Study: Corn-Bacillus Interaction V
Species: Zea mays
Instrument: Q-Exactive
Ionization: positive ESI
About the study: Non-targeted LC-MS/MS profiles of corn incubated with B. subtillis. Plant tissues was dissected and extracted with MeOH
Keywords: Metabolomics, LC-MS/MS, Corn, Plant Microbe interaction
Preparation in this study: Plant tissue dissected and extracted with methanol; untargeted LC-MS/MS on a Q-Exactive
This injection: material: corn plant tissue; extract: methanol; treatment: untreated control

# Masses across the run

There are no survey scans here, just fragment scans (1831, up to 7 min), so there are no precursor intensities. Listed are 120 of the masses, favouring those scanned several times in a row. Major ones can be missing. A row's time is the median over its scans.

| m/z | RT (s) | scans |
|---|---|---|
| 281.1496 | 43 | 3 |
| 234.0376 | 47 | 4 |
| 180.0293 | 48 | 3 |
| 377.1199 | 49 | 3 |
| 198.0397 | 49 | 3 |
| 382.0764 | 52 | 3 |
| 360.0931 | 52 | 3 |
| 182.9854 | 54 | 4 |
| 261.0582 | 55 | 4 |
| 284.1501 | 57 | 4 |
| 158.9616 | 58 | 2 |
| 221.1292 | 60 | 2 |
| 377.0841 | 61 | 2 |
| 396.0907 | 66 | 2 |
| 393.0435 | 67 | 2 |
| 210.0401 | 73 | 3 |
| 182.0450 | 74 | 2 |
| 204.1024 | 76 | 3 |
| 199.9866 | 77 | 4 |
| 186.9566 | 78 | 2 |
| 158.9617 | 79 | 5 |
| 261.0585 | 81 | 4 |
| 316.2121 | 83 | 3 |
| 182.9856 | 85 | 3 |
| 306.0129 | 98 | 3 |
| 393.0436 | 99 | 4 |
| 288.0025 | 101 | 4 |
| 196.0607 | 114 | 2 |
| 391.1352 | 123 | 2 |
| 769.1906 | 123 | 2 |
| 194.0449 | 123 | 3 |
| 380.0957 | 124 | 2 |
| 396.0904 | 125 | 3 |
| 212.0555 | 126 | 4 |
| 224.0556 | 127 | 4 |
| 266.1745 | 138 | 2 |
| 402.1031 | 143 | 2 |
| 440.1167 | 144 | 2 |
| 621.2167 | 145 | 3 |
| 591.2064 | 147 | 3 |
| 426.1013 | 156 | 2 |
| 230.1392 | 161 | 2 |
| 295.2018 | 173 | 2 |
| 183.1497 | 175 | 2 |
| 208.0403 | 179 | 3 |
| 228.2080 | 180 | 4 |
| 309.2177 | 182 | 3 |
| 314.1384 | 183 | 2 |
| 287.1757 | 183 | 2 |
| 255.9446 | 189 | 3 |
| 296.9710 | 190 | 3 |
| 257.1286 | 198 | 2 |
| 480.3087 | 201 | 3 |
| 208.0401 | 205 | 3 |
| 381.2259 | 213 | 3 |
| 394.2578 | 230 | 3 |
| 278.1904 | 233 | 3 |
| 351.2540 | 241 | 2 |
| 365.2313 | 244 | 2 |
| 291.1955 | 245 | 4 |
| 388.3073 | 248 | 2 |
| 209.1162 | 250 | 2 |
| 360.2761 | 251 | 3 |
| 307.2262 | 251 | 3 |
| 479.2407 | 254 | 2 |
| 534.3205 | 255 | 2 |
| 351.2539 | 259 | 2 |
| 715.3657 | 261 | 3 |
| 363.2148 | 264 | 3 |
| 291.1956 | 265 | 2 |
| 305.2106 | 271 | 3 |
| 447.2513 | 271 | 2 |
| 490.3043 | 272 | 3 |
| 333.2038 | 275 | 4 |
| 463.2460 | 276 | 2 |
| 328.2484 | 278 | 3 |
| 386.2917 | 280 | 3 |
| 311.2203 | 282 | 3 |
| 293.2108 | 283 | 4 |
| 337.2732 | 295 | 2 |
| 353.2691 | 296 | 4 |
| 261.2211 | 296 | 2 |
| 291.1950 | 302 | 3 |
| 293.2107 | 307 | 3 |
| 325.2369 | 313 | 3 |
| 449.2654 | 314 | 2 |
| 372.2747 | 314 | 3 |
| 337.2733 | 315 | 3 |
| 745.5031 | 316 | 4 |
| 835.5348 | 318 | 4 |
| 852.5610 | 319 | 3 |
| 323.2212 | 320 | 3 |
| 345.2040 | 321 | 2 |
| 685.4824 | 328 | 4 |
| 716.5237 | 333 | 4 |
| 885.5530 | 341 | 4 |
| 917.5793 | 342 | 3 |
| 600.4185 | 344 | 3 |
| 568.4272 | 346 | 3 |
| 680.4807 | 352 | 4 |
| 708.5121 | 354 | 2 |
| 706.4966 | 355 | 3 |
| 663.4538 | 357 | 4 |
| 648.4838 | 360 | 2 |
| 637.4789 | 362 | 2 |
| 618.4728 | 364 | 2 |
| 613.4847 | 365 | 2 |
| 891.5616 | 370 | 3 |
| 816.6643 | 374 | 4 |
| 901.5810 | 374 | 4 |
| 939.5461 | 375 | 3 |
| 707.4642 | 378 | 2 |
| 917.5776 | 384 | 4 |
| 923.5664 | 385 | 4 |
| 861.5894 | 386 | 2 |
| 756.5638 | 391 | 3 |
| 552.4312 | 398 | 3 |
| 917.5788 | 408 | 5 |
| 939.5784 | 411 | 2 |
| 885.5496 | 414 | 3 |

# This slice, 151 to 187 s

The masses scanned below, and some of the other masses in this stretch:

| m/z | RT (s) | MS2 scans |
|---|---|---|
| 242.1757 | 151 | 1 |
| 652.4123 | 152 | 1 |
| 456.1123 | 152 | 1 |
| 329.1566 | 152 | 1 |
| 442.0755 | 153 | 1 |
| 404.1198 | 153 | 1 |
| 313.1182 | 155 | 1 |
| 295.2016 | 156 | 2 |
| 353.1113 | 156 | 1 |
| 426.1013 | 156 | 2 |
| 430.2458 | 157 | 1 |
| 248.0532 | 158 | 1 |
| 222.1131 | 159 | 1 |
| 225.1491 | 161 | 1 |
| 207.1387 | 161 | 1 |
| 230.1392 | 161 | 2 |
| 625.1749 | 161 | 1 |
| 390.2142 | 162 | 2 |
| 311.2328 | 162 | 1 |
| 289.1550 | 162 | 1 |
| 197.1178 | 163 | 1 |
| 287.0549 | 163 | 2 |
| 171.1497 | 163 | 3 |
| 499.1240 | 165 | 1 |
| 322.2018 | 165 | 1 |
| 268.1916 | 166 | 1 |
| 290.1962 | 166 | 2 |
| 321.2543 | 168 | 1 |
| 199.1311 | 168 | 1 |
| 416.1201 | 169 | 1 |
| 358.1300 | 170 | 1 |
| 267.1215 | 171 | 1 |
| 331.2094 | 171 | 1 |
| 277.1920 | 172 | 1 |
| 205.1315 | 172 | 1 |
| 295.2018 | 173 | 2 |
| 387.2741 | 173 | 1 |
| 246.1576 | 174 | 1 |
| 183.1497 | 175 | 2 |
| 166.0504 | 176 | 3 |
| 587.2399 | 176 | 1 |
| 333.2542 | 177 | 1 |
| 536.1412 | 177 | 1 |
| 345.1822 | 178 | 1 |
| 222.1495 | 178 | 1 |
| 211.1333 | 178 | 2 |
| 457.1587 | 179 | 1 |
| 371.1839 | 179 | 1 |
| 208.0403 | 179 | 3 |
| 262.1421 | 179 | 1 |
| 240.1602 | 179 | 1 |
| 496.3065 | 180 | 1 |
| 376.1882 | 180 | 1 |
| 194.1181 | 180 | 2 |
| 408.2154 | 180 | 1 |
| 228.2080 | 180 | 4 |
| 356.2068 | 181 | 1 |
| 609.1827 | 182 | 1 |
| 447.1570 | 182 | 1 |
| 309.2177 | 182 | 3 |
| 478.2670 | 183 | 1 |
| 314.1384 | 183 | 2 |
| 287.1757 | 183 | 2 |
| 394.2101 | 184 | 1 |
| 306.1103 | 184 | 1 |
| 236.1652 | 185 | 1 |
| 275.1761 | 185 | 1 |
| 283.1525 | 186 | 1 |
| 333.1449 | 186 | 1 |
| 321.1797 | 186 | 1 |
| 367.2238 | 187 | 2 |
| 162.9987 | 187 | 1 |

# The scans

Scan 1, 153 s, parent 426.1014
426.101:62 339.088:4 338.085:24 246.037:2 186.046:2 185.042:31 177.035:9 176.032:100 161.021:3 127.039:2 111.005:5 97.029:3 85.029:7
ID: Ion C16H21NNaO11+, likely [M+Na]+ of C16H21NO11; structure open. (p = 0.82).
Annotated peaks: 85.029: C4H5O2+; 111.005: C3H4NaO3+; 176.032: C7H7NNaO3+; 185.042: C6H10NaO5+; 338.085: C13H17NNaO8+ loss of C3H4O3; 426.101: C16H21NNaO11+ (precursor)

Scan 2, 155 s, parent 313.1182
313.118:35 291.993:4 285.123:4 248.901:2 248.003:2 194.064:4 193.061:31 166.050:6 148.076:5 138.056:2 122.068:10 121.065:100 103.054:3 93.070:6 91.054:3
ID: Ion C17H17N2O4+, likely [M+H]+ of C17H16N2O4; structure open. A better scan would help confirm this. (p = 0.81).
Possible structures (probability): O=C1COc2cc(C(=O)NC3CCCc4occc43)ccc2N1 as [M+H]+ 0.09; Miraxanthin-III, O=C(O)C1=CC(=CC=NCCc2ccc(O)cc2)CC(C(=O)O)N1 as [M+H-H2O]+ 0.04; O=C(C=Cc1ccc([N+](=O)[O-])cc1)NCCc1ccc(O)cc1 as [M+H]+ 0.03; none of these 0.84
Annotated peaks: 93.070: C7H9+; 121.065: C8H9O+; 148.076: C9H10NO+; 166.050: C8H8NO3+; 193.061: C9H9N2O3+; 313.118: C17H17N2O4+ (precursor)

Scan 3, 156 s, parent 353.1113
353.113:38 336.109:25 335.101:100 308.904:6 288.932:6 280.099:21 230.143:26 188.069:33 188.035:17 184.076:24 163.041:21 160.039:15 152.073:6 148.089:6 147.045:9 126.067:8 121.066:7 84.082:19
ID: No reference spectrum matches. Candidate ion formulas, none certain: C19H17N2O5+, score 0.20. Losses from the precursor: H2O to 335.101. By mass alone: 121.066 C8H9O+, 84.082 C5H10N+. Possible markers: 84.082 (lysine or pipecolate immonium).

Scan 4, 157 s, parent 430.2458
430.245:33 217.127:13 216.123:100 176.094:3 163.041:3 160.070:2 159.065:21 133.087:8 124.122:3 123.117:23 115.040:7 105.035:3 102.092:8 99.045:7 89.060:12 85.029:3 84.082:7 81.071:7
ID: [M+H]+ of C21H35NO8, probably COC(=O)CCC(=O)OCCN1C(C)(C)CC(OC(=O)CCC(=O)OC)CC1(C)C. (p = 0.77). Class: Carboxylic acids and derivatives.
Possible structures for C21H35NO8 [M+H]+ (probability): COC(=O)CCC(=O)OCCN1C(C)(C)CC(OC(=O)CCC(=O)OC)CC1(C)C 0.77; none of these 0.23
Annotated peaks: 81.071: C6H9+; 84.082: C5H10N+ tetrahydropyridinium (piperidine type); 89.060: C4H9O2+; 99.045: C5H7O2+; 102.092: C5H12NO+; 115.040: C5H7O3+; 123.117: C9H15+; 159.065: C7H11O4+; 216.123: C10H18NO4+; 430.245: C21H36NO8+ (precursor)

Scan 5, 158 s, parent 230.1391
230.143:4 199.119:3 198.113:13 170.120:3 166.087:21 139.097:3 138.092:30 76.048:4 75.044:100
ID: Ion C11H20NO4+, likely [M+H]+ of C11H19NO4; structure open. (p = 0.76).
Annotated peaks: 75.044: C3H7O2+; 138.092: C8H12NO+ loss of C3H8O3; 166.087: C9H12NO2+; 198.113: C10H16NO3+ loss of CH4O

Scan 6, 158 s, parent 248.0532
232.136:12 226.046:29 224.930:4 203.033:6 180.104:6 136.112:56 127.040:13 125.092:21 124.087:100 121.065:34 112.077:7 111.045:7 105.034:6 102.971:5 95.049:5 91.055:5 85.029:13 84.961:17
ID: Composition C10H11NNaO5+; not identified further. Another ion of the same compound would help confirm this. Much of the strong signal is not assigned to this ion.

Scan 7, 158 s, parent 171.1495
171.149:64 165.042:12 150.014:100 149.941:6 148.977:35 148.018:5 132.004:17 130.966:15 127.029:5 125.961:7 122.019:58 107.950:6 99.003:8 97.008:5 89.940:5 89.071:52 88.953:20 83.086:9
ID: Tentative composition C9H19N2O+. The call may need more than this one scan. Much of the strong signal is not assigned to this ion.

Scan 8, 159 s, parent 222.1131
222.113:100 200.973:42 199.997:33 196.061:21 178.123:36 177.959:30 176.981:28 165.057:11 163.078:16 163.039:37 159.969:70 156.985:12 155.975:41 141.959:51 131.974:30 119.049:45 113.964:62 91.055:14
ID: Composition C12H16NO3+; not identified further. A better scan would help confirm this. Much of the strong signal is not assigned to this ion.

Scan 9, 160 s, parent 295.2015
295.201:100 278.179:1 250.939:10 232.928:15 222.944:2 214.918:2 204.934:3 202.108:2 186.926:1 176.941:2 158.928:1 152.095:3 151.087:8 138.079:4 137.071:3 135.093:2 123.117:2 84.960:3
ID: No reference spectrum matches. Formula: undetermined. By mass alone: 123.117 C9H15+.

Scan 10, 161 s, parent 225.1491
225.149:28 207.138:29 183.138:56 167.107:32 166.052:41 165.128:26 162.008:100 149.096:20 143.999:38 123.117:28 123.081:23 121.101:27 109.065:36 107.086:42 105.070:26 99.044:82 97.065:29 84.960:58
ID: Ion C13H21O3+, likely [M+H]+ of C13H20O3; structure open. (p = 0.93).
Annotated peaks: 97.065: C6H9O+; 99.044: C5H7O2+; 105.070: C8H9+; 107.086: C8H11+; 109.065: C7H9O+; 121.101: C9H13+; 123.081: C8H11O+; 123.117: C9H15+; 149.096: C10H13O+ loss of C3H8O2; 165.128: C11H17O+ loss of C2H4O2; 167.107: C10H15O2+ loss of C3H6O; 183.138: C11H19O2+ loss of C2H2O; 207.138: C13H19O2+ loss of H2O; 225.149: C13H21O3+ (precursor)

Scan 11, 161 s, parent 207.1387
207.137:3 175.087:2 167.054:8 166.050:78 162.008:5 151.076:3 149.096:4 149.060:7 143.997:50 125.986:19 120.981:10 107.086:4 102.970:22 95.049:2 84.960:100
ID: Comes out with scan 10, and the two masses fit one molecule, C13H20O3, as [M+H]+ there and [M+H-H2O]+ here. The ion is then C13H19O2+.

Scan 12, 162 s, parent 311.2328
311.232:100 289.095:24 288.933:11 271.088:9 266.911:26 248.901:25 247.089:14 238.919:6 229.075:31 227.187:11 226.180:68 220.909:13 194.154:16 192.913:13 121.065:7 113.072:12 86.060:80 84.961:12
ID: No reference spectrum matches. Formula: undetermined. By mass alone: 113.072 C5H9N2O+, 86.060 C4H8NO+.

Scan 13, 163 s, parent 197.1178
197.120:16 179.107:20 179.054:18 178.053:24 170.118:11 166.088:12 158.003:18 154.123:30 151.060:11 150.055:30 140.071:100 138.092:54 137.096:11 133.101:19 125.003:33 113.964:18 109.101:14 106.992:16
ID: Ion C11H17O3+, likely [M+H]+ of C11H16O3; structure open. Much of the strong signal is not assigned to this ion.

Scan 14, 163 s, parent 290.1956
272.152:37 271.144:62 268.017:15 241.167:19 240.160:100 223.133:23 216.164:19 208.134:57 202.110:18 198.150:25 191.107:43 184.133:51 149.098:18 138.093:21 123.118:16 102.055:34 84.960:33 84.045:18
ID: Ion C14H28NO5+, likely [M+H]+ of C14H27NO5; structure open. A better scan would help confirm this. (p = 0.80).
Annotated peaks: 84.045: C4H6NO+; 102.055: C4H8NO2+; 184.133: C10H18NO2+; 191.107: C12H15O2+; 198.150: C11H20NO2+ loss of C3H8O3; 208.134: C12H18NO2+; 223.133: C13H19O3+; 240.160: C13H22NO3+

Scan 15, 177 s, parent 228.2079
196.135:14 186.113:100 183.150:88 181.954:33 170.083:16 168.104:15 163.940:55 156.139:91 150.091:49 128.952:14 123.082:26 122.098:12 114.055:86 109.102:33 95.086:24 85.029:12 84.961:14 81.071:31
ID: Tentative composition C12H26N3O+. A better scan would help confirm this.

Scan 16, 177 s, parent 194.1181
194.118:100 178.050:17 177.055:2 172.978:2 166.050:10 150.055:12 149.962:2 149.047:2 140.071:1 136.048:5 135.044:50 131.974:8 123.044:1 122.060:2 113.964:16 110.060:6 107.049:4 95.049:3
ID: Ion C11H16NO2+, likely [M+H]+ of C11H15NO2; structure open. (p = 0.73).
Annotated peaks: 95.049: C6H7O+ loss of C5H9NO; 107.049: C7H7O+ loss of C4H9NO; 110.060: C6H8NO+ loss of C5H8O; 135.044: C8H7O2+ loss of C3H9N; 150.055: C8H8NO2+ loss of C3H8; 194.118: C11H16NO2+ (precursor)

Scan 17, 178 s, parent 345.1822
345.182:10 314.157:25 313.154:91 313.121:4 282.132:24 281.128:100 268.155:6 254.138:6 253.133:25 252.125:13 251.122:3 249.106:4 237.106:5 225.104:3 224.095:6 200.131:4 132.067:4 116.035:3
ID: Ion C19H25N2O4+, likely [M+H]+ of C19H24N2O4; structure open. (p = 0.86).
Annotated peaks: 252.125: C16H16N2O+•; 253.133: C16H17N2O+ loss of C3H8O3; 268.155: C14H22NO4+ loss of C5H3N; 281.128: C17H17N2O2+; 313.154: C18H21N2O3+ loss of CH4O; 345.182: C19H25N2O4+ (precursor)

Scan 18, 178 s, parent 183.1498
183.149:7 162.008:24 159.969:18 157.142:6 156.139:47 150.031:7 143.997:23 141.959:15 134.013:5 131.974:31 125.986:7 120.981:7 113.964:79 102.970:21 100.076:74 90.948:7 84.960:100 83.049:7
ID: Composition C10H19N2O+; not identified further. A better scan would help confirm this. Much of the strong signal is not assigned to this ion.

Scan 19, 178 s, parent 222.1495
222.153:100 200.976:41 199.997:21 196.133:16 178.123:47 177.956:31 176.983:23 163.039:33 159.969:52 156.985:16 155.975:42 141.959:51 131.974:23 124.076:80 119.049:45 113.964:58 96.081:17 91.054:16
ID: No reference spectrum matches. Formula: undetermined. By mass alone: 96.081 C6H10N+, 91.054 C7H7+. Possible markers: 91.054 (benzyl or tropylium).

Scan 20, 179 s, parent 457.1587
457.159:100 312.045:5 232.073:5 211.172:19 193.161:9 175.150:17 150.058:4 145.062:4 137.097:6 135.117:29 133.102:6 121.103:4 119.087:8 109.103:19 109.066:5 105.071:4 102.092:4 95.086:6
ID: Tentative composition C21H26N2NaO8+. Another ion of the same compound would help confirm this. (p = 0.70).
Annotated peaks: 95.086: C7H11+; 102.092: C5H12NO+; 105.071: C8H9+; 109.066: C7H9O+; 119.087: C9H11+; 133.102: C10H13+; 135.117: C10H15+; 137.097: C9H13O+; 145.062: C8H10NaO+; 232.073: C14H11NNaO+; 457.159: C21H26N2NaO8+ (precursor)

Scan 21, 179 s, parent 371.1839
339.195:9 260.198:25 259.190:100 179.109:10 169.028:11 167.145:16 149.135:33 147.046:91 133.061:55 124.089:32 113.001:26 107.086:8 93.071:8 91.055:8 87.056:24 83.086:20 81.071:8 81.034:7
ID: Tentative composition C20H28NaO5+. The call may need more than this one scan.

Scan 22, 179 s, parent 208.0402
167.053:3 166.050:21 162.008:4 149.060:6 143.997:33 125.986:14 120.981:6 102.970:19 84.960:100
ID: Likely calcium adduct ion: CaC7H10N3O2+. A better scan would help confirm this. (p = 0.76)

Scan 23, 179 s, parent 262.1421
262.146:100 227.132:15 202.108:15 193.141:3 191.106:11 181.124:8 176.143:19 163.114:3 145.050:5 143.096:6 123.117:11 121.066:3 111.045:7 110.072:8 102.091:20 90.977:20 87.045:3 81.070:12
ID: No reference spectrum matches. Formula: undetermined. By mass alone: 123.117 C9H15+, 121.066 C8H9O+, 111.045 C6H7O2+, 87.045 C4H7O2+, 81.070 C6H9+.

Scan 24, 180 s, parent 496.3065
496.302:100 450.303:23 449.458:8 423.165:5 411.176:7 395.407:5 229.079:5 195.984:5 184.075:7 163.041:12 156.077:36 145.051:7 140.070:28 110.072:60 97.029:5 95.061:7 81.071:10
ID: Tentative composition C23H47NO8P+. A better scan would help confirm this. (p = 0.57).
Annotated peaks: 81.071: C6H9+; 97.029: C5H5O2+; 140.070: C7H10NO2+; 145.051: C6H9O4+; 184.075: C12H10NO+; 496.302: C23H47NO8P+ (precursor)

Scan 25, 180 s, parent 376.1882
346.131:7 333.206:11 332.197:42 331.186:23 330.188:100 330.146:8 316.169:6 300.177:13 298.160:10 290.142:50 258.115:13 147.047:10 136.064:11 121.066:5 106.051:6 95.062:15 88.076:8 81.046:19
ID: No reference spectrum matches. Formula: undetermined. Losses from the precursor: CO2 to 332.197. By mass alone: 88.076 C4H10NO+, 81.046 C4H5N2+.

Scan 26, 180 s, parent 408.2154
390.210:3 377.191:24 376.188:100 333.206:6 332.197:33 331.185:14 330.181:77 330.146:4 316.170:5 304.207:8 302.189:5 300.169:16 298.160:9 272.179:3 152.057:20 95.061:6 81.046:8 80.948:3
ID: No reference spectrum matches. Formula: undetermined. Losses from the precursor: CH4O to 376.188. By mass alone: 95.061 C5H7N2+, 81.046 C4H5N2+.

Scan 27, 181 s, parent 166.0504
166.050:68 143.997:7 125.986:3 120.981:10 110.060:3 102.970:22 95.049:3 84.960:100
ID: Likely calcium adduct ion: CaC2H12N3O3+. (p = 0.59)

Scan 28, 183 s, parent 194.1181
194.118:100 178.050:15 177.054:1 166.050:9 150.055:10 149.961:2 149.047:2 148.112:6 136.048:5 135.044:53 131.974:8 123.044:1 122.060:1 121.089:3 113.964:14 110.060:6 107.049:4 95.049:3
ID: Ion C11H16NO2+, likely [M+H]+ of C11H15NO2; structure open. (p = 0.73).
Annotated peaks: 95.049: C6H7O+ loss of C5H9NO; 107.049: C7H7O+ loss of C4H9NO; 110.060: C6H8NO+ loss of C5H8O; 135.044: C8H7O2+ loss of C3H9N; 148.112: C10H14N+ loss of CH2O2; 150.055: C8H8NO2+ loss of C3H8; 194.118: C11H16NO2+ (precursor)

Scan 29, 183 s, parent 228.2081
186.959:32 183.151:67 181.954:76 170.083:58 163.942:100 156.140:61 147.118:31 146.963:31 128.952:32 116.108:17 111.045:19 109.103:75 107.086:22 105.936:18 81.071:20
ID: Tentative composition C12H26N3O+. A better scan would help confirm this.

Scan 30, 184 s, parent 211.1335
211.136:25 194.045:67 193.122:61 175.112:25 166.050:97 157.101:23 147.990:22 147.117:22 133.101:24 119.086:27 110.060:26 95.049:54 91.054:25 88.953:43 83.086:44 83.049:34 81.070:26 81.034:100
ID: [M+H]+ of C12H18O3; best candidate, uncertain: 2-furan-octanoic acid, O=C(O)CCCCCCCc1ccco1. (p = 0.52).
Possible structures for C12H18O3 [M+H]+ (probability): 2-furan-octanoic acid, O=C(O)CCCCCCCc1ccco1 0.52; none of these 0.48
Annotated peaks: 81.034: C5H5O+; 81.070: C6H9+; 83.049: C5H7O+; 83.086: C6H11+; 91.054: C7H7+; 95.049: C6H7O+; 119.086: C9H11+ loss of C3H8O3; 133.101: C10H13+ loss of C2H6O3; 147.117: C11H15+ loss of CH2O2 + H2O; 157.101: C12H13+ loss of 3 H2O; 175.112: C12H15O+ loss of 2 H2O; 193.122: C12H17O2+ loss of H2O

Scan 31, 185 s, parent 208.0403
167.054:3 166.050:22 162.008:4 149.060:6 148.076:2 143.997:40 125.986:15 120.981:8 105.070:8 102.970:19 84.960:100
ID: Likely calcium adduct ion: CaC7H10N3O2+. A better scan would help confirm this. (p = 0.75)

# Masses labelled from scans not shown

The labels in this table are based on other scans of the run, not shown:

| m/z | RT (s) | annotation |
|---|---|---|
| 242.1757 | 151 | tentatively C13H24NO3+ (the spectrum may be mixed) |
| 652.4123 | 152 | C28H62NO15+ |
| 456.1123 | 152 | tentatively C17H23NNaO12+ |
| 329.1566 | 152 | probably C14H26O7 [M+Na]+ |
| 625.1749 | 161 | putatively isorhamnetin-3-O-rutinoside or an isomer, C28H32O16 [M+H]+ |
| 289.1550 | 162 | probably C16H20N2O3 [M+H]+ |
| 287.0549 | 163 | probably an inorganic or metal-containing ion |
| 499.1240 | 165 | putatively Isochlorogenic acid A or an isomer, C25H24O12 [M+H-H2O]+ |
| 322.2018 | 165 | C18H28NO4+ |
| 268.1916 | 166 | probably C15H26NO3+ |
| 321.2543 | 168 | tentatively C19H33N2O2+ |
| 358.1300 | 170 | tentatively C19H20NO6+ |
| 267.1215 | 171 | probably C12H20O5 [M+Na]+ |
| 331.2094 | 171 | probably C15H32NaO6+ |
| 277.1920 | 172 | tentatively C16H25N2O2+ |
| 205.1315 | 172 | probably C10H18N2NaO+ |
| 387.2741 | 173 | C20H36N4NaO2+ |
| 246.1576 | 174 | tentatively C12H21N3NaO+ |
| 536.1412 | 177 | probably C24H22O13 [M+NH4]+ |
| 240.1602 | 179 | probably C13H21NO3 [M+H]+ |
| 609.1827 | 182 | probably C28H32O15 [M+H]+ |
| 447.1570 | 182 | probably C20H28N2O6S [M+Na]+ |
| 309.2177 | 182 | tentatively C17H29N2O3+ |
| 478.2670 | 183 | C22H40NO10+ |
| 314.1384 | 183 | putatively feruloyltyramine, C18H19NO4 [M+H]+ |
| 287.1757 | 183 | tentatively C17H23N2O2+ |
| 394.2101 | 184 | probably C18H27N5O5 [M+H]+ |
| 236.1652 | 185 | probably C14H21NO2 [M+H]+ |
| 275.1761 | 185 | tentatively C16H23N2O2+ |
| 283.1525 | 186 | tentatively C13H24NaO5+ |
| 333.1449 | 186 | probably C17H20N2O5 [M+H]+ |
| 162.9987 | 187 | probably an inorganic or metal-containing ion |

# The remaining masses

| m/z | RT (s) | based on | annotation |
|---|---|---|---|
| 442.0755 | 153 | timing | probably [M+K]+ of the molecule that gives 426.1013 (C16H21NO11) |
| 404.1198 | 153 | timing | probably [M+H]+ of the molecule that gives 426.1013 (C16H21NO11) |
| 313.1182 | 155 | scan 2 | probably C17H16N2O4 [M+H]+ |
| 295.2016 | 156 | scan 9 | not assigned |
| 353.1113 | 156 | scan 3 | not assigned |
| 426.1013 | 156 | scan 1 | probably C16H21NO11 [M+Na]+ |
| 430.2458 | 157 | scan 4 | likely COC(=O)CCC(=O)OCCN1C(C)(C)CC(OC(=O)CCC(=O)OC)CC1(C)C, C21H35NO8 [M+H]+, usually a lab contaminant |
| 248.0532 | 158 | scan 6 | probably C10H11NNaO5+ (the spectrum may be mixed) |
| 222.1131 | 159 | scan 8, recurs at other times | probably C12H16NO3+ (the spectrum may be mixed) (perhaps background, or a peak's tail) |
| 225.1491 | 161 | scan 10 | probably C13H20O3 [M+H]+ |
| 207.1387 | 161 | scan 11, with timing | probably [M+H-H2O]+ of the molecule that gives 225.1491 (C13H20O3) |
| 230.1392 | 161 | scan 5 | probably C11H19NO4 [M+H]+ |
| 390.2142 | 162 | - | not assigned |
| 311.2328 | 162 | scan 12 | not assigned |
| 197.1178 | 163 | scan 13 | probably C11H16O3 [M+H]+ (the spectrum may be mixed) |
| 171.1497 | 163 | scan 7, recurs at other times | tentatively C9H19N2O+ (the spectrum may be mixed) (perhaps background, or a peak's tail) |
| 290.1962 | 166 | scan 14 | probably C14H27NO5 [M+H]+ |
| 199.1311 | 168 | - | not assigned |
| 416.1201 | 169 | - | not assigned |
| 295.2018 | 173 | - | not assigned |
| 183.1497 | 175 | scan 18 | probably C10H19N2O+ (the spectrum may be mixed) |
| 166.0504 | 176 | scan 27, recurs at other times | probably a calcium adduct ion (perhaps background, or a peak's tail) |
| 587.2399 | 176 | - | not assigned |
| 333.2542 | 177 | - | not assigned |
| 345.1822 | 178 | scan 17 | probably C19H24N2O4 [M+H]+ |
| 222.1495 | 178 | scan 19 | not assigned |
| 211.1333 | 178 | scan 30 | tentatively 2-furan-octanoic acid, C12H18O3 [M+H]+ |
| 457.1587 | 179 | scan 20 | tentatively C21H26N2NaO8+ |
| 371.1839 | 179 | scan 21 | tentatively C20H28NaO5+ |
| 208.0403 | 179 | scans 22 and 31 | probably a calcium adduct ion |
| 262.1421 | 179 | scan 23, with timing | probably [M+Na]+ of the molecule that gives 240.1602 (C13H21NO3) |
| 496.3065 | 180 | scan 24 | tentatively C23H47NO8P+ |
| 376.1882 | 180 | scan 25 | not assigned |
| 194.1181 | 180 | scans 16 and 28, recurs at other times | probably C11H15NO2 [M+H]+ (perhaps background, or a peak's tail) |
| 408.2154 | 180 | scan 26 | not assigned |
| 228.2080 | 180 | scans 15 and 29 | tentatively C12H26N3O+ |
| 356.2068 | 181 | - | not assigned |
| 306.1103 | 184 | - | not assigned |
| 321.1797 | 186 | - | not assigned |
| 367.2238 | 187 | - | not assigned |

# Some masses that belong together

- At 156 s, 3 masses probably come from one molecule, C16H21NO11: 426.1013 [M+Na]+, 404.1198 [M+H]+ and 442.0755 [M+K]+.
- At 161 s, 2 masses probably come from one molecule, C13H20O3: 225.1491 [M+H]+ and 207.1387 [M+H-H2O]+.
- At 179 s, 2 masses probably come from one molecule, C13H21NO3: 240.1602 [M+H]+ and 262.1421 [M+Na]+.